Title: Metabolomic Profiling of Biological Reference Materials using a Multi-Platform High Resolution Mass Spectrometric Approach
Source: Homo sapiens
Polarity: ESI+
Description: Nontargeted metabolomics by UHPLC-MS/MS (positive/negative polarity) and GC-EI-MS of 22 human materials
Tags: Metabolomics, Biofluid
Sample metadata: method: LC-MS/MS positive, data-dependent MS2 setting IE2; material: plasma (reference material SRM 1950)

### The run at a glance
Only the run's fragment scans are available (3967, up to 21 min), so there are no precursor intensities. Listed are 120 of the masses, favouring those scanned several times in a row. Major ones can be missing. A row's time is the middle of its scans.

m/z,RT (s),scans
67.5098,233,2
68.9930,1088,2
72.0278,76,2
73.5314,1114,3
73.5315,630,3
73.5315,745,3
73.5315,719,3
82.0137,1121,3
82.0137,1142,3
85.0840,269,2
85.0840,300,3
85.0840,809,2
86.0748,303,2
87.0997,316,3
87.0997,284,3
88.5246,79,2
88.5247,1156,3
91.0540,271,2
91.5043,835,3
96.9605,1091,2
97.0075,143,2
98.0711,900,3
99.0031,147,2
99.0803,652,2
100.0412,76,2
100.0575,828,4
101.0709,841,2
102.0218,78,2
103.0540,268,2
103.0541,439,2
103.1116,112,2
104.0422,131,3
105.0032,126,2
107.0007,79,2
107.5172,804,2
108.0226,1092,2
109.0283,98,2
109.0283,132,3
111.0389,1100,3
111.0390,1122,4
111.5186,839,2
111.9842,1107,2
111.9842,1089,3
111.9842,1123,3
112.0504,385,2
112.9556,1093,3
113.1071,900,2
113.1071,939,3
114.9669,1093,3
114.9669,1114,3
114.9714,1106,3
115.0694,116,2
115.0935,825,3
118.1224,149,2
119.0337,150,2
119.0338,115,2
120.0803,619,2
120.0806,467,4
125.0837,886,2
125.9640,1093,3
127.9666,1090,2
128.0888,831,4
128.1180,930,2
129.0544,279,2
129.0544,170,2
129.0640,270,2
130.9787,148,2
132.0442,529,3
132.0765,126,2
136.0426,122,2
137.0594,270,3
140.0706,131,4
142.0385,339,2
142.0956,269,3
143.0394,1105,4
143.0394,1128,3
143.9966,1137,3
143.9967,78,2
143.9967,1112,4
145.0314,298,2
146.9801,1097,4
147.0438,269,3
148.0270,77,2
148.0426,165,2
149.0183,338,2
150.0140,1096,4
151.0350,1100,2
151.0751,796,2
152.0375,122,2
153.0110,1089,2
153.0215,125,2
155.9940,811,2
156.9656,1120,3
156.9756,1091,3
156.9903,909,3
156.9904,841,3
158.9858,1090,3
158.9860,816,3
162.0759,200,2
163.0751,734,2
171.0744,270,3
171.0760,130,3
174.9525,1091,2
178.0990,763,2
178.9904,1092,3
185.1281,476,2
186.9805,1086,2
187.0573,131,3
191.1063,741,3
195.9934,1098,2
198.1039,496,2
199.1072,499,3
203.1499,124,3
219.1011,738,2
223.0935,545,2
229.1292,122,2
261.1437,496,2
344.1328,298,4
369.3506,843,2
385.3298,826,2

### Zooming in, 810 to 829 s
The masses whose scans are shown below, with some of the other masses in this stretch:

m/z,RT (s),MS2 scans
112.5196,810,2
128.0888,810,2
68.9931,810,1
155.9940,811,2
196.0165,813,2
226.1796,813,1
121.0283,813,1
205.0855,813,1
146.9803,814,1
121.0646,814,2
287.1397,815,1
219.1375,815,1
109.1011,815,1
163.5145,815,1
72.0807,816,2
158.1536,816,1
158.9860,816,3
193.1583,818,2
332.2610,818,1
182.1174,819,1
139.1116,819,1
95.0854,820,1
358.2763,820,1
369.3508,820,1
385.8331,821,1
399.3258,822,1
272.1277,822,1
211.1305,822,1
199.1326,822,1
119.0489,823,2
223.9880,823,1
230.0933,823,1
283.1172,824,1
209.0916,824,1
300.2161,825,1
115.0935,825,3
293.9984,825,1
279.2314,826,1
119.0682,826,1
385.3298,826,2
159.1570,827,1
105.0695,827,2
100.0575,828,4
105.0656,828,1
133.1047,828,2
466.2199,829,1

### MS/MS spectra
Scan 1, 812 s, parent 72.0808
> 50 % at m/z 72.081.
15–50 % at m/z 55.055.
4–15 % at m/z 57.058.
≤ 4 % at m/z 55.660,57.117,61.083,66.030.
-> The ion is C4H10N+. (p = 1.00).
Assigned peaks:
m/z 72.081 C4H10N+ (precursor)
m/z 55.055 C4H7+

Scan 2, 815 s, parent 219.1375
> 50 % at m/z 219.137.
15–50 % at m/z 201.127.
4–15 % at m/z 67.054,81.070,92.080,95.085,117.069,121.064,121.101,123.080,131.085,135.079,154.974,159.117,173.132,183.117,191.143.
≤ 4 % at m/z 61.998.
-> The ion is C14H19O2+. (p = 1.00).
Assigned peaks:
m/z 219.137 C14H19O2+ (precursor)
m/z 201.127 C14H17O+
m/z 191.143 C13H19O+
m/z 183.117 C14H15+
m/z 173.132 C13H17+
m/z 159.117 C12H15+
m/z 135.079 C9H11O+
m/z 131.085 C10H11+
m/z 123.080 C8H11O+
m/z 121.101 C9H13+
m/z 121.064 C8H9O+
m/z 117.069 C9H9+
m/z 95.085 C7H11+
m/z 81.070 C6H9+
m/z 67.054 C5H7+

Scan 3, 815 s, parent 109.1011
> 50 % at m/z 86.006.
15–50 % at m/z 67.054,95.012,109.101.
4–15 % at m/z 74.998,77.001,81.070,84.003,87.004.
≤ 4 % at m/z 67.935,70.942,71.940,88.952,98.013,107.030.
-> The ion is C8H13+. May be an in-source fragment. Some main peaks are unassigned, so the spectrum may be mixed.

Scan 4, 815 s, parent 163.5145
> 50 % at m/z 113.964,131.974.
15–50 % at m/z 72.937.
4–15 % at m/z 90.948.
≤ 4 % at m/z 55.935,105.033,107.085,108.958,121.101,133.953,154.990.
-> Reads as inorganic or metal-containing ion. (p = 0.80)

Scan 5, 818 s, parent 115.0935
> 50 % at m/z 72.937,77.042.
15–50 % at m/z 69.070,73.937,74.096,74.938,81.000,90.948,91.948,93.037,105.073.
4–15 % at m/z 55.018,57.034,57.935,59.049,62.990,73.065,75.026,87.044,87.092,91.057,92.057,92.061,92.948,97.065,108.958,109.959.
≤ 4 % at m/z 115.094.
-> Unassigned.

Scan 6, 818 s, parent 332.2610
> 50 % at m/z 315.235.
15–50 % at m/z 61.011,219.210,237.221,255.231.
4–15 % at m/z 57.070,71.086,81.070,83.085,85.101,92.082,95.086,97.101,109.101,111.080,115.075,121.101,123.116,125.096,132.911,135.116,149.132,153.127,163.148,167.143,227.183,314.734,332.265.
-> Tentative composition C18H38NO2S+. This scan alone may not settle the call. (p = 0.72).
Assigned peaks:
m/z 332.265 C18H38NO2S+ (precursor)
m/z 315.235 C18H35O2S+
m/z 255.231 C16H31O2+
m/z 237.221 C16H29O+
m/z 227.183 C14H27S+
m/z 219.210 C16H27+
m/z 167.143 C11H19O+
m/z 163.148 C12H19+
m/z 153.127 C10H17O+
m/z 149.132 C11H17+
m/z 135.116 C10H15+
m/z 125.096 C8H13O+
m/z 123.116 C9H15+
m/z 121.101 C9H13+
m/z 115.075 C6H11O2+
m/z 111.080 C7H11O+
m/z 109.101 C8H13+
m/z 97.101 C7H13+
m/z 95.086 C7H11+
m/z 85.101 C6H13+
m/z 83.085 C6H11+
m/z 81.070 C6H9+
m/z 71.086 C5H11+
m/z 61.011 C2H5S+
m/z 57.070 C4H9+

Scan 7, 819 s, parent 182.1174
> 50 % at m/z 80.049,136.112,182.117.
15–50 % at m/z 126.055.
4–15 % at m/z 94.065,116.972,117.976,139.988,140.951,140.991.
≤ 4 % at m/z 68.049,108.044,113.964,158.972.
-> Likely formula C10H15NO2 ([M+H]+, ion C10H16NO2+). (p = 0.93). Class: Carboxylic acids and derivatives.
Chance of each structure for C10H15NO2 [M+H]+:
4-methyl-2-(1h-pyrrol-1-yl)pentanoic acid, CC(C)CC(C(=O)O)n1cccc1 (0.24)
3-methyl-2-pyrrol-1-ylpentanoic acid, CCC(C)C(C(=O)O)n1cccc1 (0.06)
not listed (0.70)
Assigned peaks:
m/z 182.117 C10H16NO2+ (precursor)
m/z 136.112 C9H14N+
m/z 126.055 C6H8NO2+
m/z 94.065 C6H8N+
m/z 80.049 C5H6N+

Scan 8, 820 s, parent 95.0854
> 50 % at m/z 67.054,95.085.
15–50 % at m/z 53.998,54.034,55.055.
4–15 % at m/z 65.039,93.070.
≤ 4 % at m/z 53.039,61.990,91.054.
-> The ion is C7H11+. May be an in-source fragment. (p = 0.99).
Assigned peaks:
m/z 95.085 C7H11+ (precursor)
m/z 67.054 C5H7+
m/z 65.039 C5H5+
m/z 55.055 C4H7+

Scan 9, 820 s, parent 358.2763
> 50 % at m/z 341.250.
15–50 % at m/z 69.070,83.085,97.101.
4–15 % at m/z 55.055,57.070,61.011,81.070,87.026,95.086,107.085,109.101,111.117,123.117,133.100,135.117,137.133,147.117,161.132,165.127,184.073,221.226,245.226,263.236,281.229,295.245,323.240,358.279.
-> Ion C20H40NO2S+; neutral C20H39NO2S, RDBE 2; structure open.
Assigned peaks:
m/z 358.279 C20H40NO2S+ (precursor)
m/z 341.250 C20H37O2S+
m/z 323.240 C20H35OS+
m/z 295.245 C19H35S+
m/z 281.229 C18H33S+
m/z 263.236 C18H31O+
m/z 245.226 C18H29+
m/z 221.226 C16H29+
m/z 165.127 C11H17O+
m/z 161.132 C12H17+
m/z 147.117 C11H15+
m/z 137.133 C10H17+
m/z 135.117 C10H15+
m/z 133.100 C10H13+
m/z 123.117 C9H15+
m/z 111.117 C8H15+
m/z 109.101 C8H13+
m/z 107.085 C8H11+
m/z 97.101 C7H13+
m/z 95.086 C7H11+
m/z 87.026 C4H7S+
m/z 83.085 C6H11+
m/z 81.070 C6H9+
m/z 69.070 C5H9+
m/z 61.011 C2H5S+
m/z 57.070 C4H9+
m/z 55.055 C4H7+

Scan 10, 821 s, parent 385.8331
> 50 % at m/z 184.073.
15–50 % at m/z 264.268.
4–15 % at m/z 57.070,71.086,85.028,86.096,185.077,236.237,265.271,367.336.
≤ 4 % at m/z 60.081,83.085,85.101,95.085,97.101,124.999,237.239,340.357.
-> Fragments with one fitting formula: 86.096 C5H12N+, 85.028 C4H5O2+, 71.086 C5H11+, 57.070 C4H9+.

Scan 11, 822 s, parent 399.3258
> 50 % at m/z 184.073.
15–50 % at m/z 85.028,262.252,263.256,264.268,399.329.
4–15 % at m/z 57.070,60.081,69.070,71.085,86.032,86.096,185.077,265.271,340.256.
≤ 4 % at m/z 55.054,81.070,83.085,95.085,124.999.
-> Fragments with one fitting formula: 86.096 C5H12N+, 85.028 C4H5O2+, 60.081 C3H10N+, 57.070 C4H9+. Often a marker: 85.028 (the acylcarnitine marker); isomers are possible.

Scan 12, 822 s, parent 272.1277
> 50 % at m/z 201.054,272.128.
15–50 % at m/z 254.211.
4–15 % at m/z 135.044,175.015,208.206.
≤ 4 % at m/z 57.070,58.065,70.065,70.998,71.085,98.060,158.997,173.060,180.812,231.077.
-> The ion is C16H18NO3+. (p = 1.00). Class: Benzodioxoles.
Assigned peaks:
m/z 272.128 C16H18NO3+ (precursor)
m/z 201.054 C12H9O3+
m/z 135.044 C8H7O2+
m/z 98.060 C5H8NO+
m/z 70.065 C4H8N+
m/z 57.070 C4H9+

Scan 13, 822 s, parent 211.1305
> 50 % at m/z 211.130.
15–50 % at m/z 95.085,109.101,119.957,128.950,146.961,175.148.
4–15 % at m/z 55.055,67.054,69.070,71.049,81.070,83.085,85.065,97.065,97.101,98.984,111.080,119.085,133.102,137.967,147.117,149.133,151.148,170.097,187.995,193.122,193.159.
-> Tentative composition C10H20NaO3+. The call may need more than this one scan.

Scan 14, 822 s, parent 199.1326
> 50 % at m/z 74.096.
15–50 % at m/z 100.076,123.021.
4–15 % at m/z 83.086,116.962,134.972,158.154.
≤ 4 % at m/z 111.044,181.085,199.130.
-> The ion is C11H19O3+. This scan alone may not settle the call.

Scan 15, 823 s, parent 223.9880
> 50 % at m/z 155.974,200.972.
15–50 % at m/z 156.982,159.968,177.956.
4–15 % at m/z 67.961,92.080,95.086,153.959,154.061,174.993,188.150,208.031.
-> Reads as inorganic or metal-containing ion. (p = 0.80)

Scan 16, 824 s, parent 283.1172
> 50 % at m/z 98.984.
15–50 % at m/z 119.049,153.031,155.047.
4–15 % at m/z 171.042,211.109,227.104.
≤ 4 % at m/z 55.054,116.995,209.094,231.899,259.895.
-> Likely formula C14H18O6 ([M+H]+, ion C14H19O6+). Some main peaks are unassigned, so the spectrum may be mixed.

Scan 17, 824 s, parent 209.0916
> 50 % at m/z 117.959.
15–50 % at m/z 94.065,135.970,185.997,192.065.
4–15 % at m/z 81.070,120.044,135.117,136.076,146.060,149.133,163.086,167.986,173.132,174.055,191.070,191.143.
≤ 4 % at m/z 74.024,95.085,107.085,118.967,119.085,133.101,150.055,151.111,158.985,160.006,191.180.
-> The ion is C10H13N2O3+. Some main peaks are unassigned, so the spectrum may be mixed.

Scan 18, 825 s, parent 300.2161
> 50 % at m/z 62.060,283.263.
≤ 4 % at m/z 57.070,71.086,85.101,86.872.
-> Tentative composition C16H30NO4+. (p = 0.76).
Assigned peaks:
m/z 62.060 C2H8NO+

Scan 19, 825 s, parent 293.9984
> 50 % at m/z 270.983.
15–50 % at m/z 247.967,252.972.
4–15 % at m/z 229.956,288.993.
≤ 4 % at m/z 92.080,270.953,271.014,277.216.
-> Reads as inorganic or metal-containing ion. (p = 0.80)

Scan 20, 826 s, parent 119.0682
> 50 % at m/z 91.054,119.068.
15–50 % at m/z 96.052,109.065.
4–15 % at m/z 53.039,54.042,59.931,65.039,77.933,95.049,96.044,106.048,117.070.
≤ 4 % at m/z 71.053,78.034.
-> The ion is C8H8N+. The selected precursor is its M+1 isotope peak. (p = 0.95)

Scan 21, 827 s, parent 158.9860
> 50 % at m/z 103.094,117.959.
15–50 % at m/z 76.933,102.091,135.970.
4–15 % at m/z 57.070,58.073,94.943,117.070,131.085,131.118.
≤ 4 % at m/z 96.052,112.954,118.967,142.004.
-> Reads as inorganic or metal-containing ion. (p = 0.80)

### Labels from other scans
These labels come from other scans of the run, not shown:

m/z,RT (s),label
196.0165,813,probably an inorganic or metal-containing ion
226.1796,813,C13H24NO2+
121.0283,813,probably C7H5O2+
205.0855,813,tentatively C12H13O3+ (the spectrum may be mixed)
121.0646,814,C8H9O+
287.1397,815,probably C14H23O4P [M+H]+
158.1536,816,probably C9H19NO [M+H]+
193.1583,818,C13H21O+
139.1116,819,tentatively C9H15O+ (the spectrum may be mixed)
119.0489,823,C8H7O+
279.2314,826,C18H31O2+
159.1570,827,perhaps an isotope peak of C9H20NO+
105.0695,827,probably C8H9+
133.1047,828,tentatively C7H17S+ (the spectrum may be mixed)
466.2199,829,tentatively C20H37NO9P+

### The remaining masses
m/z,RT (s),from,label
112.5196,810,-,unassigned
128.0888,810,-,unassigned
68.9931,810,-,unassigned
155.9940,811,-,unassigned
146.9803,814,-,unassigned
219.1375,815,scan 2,C14H19O2+
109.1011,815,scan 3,probably C8H13+ (the spectrum may be mixed)
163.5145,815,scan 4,probably an inorganic or metal-containing ion
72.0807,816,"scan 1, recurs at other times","C4H10N+ (perhaps background, or a peak's tail)"
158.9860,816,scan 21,probably an inorganic or metal-containing ion
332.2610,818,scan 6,tentatively C18H38NO2S+
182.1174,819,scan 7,probably C10H15NO2 [M+H]+
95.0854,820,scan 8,C7H11+
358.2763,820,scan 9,C20H40NO2S+
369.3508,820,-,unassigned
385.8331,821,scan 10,unassigned
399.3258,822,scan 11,unassigned
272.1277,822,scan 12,C16H18NO3+
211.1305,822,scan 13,tentatively C10H20NaO3+
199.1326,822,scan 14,probably C11H19O3+
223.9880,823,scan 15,probably an inorganic or metal-containing ion
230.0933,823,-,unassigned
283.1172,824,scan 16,probably C14H18O6 [M+H]+ (the spectrum may be mixed)
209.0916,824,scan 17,probably C10H13N2O3+ (the spectrum may be mixed)
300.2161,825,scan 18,tentatively C16H30NO4+
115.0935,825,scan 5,unassigned
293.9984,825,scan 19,probably an inorganic or metal-containing ion
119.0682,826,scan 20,perhaps an isotope peak of C8H8N+
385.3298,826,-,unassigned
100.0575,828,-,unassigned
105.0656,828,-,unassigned